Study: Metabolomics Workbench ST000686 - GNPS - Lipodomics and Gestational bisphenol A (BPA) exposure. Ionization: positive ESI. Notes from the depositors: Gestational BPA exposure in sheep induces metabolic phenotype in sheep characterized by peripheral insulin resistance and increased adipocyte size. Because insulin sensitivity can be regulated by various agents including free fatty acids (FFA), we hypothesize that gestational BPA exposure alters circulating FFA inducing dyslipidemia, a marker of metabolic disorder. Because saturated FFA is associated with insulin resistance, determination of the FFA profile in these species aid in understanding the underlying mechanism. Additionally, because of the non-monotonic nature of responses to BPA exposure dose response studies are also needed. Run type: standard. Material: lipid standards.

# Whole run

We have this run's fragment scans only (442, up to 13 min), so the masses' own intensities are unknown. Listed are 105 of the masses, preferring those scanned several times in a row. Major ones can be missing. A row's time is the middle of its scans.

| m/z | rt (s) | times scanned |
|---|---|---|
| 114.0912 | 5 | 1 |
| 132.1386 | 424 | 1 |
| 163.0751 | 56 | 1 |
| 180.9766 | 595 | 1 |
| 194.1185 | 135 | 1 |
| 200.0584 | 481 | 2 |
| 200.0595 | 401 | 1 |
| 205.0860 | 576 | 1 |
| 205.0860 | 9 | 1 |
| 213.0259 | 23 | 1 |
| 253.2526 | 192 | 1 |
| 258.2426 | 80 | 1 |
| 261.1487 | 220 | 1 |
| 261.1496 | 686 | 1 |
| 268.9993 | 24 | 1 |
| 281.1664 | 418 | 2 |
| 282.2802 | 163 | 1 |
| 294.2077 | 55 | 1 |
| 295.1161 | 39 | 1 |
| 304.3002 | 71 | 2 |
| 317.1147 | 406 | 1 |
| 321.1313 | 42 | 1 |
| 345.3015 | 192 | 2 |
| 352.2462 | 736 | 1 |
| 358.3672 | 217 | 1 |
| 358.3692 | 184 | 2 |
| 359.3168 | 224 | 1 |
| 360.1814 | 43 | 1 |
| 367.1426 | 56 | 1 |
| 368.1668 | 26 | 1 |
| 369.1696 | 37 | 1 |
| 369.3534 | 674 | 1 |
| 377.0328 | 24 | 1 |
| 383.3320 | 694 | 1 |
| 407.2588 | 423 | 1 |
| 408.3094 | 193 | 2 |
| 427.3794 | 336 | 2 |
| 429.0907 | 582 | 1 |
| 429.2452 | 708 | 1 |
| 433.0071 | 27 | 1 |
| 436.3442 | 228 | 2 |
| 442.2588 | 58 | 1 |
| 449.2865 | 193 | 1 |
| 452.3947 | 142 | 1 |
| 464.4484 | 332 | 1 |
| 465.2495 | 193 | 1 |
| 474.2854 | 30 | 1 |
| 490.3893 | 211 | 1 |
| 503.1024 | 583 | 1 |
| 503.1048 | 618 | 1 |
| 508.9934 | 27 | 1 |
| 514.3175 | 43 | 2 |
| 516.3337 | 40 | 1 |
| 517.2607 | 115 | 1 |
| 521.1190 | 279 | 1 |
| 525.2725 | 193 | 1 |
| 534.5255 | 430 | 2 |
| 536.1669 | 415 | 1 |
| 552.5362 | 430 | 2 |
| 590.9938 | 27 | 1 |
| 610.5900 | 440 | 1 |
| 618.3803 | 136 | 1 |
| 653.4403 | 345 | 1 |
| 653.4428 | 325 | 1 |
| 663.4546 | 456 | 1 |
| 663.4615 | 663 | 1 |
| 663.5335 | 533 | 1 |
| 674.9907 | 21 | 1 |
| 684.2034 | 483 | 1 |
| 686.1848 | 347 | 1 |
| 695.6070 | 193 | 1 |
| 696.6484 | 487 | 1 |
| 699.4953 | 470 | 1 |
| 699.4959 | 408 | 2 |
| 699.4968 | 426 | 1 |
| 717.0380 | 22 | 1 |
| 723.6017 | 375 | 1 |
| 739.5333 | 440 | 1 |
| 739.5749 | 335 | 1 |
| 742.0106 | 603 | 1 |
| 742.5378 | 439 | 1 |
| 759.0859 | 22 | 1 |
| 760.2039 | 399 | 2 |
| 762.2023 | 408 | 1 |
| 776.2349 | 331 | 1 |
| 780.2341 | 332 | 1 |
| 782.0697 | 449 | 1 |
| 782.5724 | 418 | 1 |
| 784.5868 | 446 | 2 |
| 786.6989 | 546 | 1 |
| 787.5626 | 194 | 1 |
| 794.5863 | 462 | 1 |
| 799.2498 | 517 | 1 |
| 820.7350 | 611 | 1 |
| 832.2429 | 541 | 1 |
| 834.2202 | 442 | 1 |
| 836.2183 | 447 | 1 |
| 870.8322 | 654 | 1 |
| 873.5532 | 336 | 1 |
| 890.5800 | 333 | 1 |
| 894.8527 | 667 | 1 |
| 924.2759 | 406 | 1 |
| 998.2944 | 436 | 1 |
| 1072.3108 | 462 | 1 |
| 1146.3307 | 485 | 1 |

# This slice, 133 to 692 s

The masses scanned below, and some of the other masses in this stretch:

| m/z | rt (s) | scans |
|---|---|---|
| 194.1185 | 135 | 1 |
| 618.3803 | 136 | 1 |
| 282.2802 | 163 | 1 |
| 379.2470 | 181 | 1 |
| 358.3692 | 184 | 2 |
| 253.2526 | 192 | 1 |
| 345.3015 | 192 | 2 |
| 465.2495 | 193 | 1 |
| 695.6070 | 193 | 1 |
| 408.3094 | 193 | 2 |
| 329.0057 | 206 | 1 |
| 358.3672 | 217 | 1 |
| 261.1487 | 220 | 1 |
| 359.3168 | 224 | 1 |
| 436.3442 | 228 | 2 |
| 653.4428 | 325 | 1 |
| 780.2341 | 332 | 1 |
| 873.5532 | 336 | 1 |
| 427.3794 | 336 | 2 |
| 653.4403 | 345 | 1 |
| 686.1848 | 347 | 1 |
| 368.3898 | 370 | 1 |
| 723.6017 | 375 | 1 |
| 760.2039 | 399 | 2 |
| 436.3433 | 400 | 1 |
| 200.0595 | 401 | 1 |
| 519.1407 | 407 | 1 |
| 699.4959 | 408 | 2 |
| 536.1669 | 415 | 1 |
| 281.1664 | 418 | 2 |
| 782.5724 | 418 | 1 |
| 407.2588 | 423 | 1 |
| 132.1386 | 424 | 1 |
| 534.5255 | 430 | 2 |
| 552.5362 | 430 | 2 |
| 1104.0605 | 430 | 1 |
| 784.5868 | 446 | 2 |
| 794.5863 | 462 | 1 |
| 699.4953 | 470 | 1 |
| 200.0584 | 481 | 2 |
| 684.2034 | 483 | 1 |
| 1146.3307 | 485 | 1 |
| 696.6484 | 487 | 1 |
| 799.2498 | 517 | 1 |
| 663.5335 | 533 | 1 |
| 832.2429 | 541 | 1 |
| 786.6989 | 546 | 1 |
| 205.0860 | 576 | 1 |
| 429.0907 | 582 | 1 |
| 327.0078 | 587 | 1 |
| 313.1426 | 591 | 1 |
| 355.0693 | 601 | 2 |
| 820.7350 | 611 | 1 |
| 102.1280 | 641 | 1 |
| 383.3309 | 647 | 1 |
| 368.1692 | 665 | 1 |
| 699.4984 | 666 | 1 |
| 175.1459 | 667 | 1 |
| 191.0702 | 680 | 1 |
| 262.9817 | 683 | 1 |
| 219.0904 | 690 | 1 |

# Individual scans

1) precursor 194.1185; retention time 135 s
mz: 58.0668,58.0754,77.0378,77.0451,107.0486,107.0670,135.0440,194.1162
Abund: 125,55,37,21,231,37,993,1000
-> [M]+ of C11H16NO2; a weak lead is (4-carboxyphenyl)methyl-trimethylazanium, C[N+](C)(C)Cc1ccc(C(=O)O)cc1 or something close to it. Confidence 0.52.
Chance of each structure for C11H16NO2 [M]+:
  34% (4-carboxyphenyl)methyl-trimethylazanium, C[N+](C)(C)Cc1ccc(C(=O)O)cc1
  6% (3-carboxyphenyl)methyl-trimethylazanium, C[N+](C)(C)Cc1cccc(C(=O)O)c1
  60% something else
Peak formulas, by exact mass:
  m/z 107.0486 C7H7O+ loss of C4H9NO
  m/z 135.0440 C8H7O2+ loss of C3H9N
  m/z 194.1162 C11H16NO2+ (precursor)

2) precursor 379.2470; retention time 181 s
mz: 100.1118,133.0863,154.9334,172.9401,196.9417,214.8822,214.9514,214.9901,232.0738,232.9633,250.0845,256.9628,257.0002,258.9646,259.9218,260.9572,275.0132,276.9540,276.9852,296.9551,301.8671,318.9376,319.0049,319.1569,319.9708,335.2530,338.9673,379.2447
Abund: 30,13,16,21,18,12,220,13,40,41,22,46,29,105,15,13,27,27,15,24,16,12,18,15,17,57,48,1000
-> Precursor loses CO2 to 335.2530. Small ions: 100.1118 C6H14N+.

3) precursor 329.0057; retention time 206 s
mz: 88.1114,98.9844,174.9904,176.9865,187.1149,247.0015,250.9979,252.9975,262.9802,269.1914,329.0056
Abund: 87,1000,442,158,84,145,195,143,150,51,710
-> Small ions: 88.1114 C5H14N+. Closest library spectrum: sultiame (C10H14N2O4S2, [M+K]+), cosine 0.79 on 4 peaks; too weak to name it.

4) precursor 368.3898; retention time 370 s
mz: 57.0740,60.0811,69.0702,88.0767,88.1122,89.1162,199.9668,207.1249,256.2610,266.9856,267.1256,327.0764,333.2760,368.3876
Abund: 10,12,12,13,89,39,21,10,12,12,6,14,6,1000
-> Small ions: 88.1122 C5H14N+, 69.0702 C5H9+, 60.0811 C3H10N+.

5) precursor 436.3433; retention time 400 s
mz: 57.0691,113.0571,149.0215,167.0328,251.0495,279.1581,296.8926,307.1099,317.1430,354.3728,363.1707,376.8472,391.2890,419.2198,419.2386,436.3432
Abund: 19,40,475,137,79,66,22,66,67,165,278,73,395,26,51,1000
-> Best ion formula, uncertain: C26H46NO4+.

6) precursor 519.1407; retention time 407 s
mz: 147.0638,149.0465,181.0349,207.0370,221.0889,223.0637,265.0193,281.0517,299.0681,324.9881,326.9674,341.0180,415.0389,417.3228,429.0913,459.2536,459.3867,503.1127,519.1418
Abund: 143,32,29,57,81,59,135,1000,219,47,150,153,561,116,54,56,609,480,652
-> Likely siloxane background ion. Confidence 0.95.

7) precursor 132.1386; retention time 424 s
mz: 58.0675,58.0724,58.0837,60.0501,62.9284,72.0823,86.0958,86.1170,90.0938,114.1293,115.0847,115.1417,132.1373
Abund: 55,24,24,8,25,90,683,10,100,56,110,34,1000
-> Best ion formula, uncertain: C7H18NO+. The call may need more than this one scan. Confidence 0.71.
Peak formulas, by exact mass:
  m/z 86.0958 C5H12N+ loss of C2H6O
  m/z 132.1373 C7H18NO+ (precursor)

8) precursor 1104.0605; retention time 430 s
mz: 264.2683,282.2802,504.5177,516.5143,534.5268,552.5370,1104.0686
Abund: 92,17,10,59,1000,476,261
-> Best ion formula, uncertain: C70H139N2O6+. Much of the strong signal is not assigned to this ion.

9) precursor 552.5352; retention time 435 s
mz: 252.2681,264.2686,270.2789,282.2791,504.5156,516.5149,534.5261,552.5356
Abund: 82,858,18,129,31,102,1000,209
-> Cer 18:1;O2/17:0, C35H69NO3, [M+H]+; ceramide by its class-specific fragments.
Peak formulas, by exact mass:
  m/z 252.2681 C17H34N+
  m/z 264.2686 C18H34N+
  m/z 282.2791 C18H36NO+
  m/z 516.5149 C35H66NO+ loss of 2 H2O
  m/z 552.5356 C35H70NO3+ (precursor)

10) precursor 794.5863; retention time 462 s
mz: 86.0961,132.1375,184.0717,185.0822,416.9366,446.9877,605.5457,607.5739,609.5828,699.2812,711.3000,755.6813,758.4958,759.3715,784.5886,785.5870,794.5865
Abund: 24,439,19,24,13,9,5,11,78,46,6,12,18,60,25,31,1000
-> Small ions: 132.1375 C7H18NO+, 86.0961 C5H12N+.

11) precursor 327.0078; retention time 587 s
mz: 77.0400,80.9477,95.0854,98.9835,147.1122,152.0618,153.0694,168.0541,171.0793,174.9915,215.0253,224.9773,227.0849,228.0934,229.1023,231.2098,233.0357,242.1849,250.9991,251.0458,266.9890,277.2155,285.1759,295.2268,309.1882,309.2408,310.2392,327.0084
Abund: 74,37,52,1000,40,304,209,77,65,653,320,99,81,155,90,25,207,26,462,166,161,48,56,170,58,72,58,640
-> Best ion formula, uncertain: C9H19Cl3O4P+. The call may need more than this one scan.

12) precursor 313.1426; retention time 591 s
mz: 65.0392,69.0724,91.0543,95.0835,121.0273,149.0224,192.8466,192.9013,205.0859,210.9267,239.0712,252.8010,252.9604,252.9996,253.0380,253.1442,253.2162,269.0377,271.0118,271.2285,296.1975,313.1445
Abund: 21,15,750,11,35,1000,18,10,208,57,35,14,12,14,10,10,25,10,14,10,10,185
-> Likely Benzyl butyl phthalate, CCCCOC(=O)c1ccccc1C(=O)OCc1ccccc1 or a close isomer (C19H20O4, [M+H]+). Confidence 0.90. Likely class: Benzene and substituted derivatives.
Peak formulas, by exact mass:
  m/z 91.0543 C7H7+
  m/z 149.0224 C8H5O3+ loss of C11H16O
  m/z 205.0859 C12H13O3+ loss of C7H8O
  m/z 313.1445 C19H21O4+ (precursor)

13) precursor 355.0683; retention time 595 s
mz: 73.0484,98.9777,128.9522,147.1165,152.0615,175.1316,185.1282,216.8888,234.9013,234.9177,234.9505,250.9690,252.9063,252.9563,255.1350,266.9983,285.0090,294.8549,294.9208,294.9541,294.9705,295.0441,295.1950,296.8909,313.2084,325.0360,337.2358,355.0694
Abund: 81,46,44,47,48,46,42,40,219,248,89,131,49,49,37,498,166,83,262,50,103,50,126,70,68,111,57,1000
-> Likely siloxane background ion. Confidence 0.95.

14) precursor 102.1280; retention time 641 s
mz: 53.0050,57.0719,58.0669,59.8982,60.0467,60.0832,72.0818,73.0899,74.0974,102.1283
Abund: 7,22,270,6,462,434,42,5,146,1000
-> Best ion formula, uncertain: C6H16N+. Much of the strong signal is not assigned to this ion.

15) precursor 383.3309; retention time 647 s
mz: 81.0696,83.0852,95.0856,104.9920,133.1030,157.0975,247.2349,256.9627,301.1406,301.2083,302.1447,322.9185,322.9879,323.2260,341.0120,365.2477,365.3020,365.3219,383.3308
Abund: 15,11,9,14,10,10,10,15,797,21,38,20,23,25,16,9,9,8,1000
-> Best ion formula, uncertain: C27H43O+. The call may need more than this one scan.

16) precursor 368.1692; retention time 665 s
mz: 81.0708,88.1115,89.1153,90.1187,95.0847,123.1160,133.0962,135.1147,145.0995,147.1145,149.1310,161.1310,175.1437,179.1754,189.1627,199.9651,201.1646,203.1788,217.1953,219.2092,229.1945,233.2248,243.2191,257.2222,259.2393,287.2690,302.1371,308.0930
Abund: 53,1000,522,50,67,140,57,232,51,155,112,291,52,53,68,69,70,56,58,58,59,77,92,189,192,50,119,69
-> Small ions: 133.0962 C5H13N2O2+, 123.1160 C9H15+, 95.0847 C7H11+, 88.1115 C5H14N+.

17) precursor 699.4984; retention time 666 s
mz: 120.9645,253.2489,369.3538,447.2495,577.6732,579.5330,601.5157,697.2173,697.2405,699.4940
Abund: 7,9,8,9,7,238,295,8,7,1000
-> C37H73NaO8P+; most likely C37H73O8P as [M+Na]+. No structure assigned. Confidence 0.80. Likely class: Glycerophospholipids.
Peak formulas, by exact mass:
  m/z 579.5330 C35H72NaO4+ loss of C2HO4P
  m/z 601.5157 C37H70NaO4+ loss of H3PO4
  m/z 699.4940 C37H73NaO8P+ (precursor)

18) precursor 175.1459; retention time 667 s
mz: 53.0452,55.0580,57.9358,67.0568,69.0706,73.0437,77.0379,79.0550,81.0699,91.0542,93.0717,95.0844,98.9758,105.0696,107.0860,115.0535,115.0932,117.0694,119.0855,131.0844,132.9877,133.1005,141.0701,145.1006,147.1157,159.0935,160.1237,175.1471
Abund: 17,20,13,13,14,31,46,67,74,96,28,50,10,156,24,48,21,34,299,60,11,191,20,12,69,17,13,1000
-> Small ions: 147.1157 C11H15+, 133.1005 C10H13+, 131.0844 C10H11+, 117.0694 C9H9+, 105.0696 C8H9+, 81.0699 C6H9+, 77.0379 C6H5+.

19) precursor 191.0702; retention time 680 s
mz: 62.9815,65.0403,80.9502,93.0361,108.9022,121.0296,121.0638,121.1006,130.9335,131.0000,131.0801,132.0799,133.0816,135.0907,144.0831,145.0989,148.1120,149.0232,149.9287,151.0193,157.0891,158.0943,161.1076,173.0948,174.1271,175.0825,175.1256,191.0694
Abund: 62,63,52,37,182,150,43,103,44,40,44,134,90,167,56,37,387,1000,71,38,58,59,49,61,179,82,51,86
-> Best ion formula, uncertain: C11H11O3+. The call may need more than this one scan.

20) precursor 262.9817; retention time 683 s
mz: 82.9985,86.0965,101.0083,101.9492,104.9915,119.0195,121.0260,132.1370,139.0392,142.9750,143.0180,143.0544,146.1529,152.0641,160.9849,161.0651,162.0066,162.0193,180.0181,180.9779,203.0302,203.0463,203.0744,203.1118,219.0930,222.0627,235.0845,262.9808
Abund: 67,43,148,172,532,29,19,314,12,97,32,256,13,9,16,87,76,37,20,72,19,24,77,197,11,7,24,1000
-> Unassigned.

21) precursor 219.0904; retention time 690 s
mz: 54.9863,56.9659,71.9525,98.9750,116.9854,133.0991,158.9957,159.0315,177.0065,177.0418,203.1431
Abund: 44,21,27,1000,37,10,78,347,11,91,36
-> Likely metal adduct ion. Confidence 0.71.

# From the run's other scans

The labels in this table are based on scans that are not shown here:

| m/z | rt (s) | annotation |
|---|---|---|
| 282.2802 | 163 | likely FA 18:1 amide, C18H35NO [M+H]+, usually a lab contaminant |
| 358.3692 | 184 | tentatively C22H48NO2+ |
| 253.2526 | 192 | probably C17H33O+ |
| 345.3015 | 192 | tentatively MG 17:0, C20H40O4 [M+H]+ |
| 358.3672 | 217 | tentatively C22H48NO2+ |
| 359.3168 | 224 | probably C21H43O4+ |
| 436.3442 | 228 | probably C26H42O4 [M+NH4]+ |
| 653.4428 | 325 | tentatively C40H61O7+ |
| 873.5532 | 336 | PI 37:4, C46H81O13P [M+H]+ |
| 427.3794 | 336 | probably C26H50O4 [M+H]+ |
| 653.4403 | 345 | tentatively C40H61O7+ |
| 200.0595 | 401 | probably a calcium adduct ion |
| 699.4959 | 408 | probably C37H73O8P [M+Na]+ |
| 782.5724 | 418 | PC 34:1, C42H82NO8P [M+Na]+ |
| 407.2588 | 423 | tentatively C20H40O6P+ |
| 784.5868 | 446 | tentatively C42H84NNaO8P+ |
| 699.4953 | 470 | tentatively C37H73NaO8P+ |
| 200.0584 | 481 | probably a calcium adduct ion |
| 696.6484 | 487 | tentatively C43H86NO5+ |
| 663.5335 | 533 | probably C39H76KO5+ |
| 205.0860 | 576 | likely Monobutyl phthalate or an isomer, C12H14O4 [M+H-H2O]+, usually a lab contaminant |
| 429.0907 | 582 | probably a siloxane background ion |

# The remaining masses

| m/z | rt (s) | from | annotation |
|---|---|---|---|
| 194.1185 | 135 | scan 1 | tentatively (4-carboxyphenyl)methyl-trimethylazanium or an isomer, C11H16NO2 [M]+, usually a lab contaminant |
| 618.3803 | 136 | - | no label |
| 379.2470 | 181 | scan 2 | no label |
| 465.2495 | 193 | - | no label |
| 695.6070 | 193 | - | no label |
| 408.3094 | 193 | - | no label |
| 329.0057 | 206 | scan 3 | no label |
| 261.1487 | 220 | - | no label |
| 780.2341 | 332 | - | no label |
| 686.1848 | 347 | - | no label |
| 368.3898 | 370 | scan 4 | no label |
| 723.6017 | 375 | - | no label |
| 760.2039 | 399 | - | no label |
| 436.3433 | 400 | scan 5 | tentatively C26H46NO4+ |
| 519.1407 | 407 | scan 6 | probably a siloxane background ion |
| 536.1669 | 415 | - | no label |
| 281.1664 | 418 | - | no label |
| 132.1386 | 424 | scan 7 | tentatively C7H18NO+ |
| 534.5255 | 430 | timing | probably [M+H-H2O]+ of the molecule that gives 552.5362 (Cer 18:1;O2/17:0) |
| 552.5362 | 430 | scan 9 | Cer 18:1;O2/17:0, C35H69NO3 [M+H]+ |
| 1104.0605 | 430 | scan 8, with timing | probably [2M+H]+ of the molecule that gives 552.5362 (Cer 18:1;O2/17:0) |
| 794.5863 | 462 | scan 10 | no label |
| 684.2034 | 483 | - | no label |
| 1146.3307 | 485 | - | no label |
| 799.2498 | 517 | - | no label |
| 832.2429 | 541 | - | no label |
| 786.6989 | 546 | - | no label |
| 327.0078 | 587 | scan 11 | tentatively C9H19Cl3O4P+ |
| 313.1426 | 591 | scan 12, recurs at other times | likely Benzyl butyl phthalate or an isomer, C19H20O4 [M+H]+, usually a lab contaminant (perhaps background, or a peak's tail) |
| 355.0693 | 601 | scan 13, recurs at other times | probably a siloxane background ion (perhaps background, or a peak's tail) |
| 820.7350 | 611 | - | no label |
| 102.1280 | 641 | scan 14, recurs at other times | tentatively C6H16N+ (the spectrum may be mixed) (perhaps background, or a peak's tail) |
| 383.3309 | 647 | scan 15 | tentatively C27H43O+ |
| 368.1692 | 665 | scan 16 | no label |
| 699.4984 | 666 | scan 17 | probably C37H73O8P [M+Na]+ |
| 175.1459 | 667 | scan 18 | no label |
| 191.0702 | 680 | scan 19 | tentatively C11H11O3+ |
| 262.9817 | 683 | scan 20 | no label |
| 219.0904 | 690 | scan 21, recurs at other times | probably a metal adduct ion (perhaps background, or a peak's tail) |

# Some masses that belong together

- At 430 s, 3 masses probably come from one molecule, Cer 18:1;O2/17:0 (C35H69NO3): 552.5362 [M+H]+, 534.5255 [M+H-H2O]+ and 1104.0605 [2M+H]+.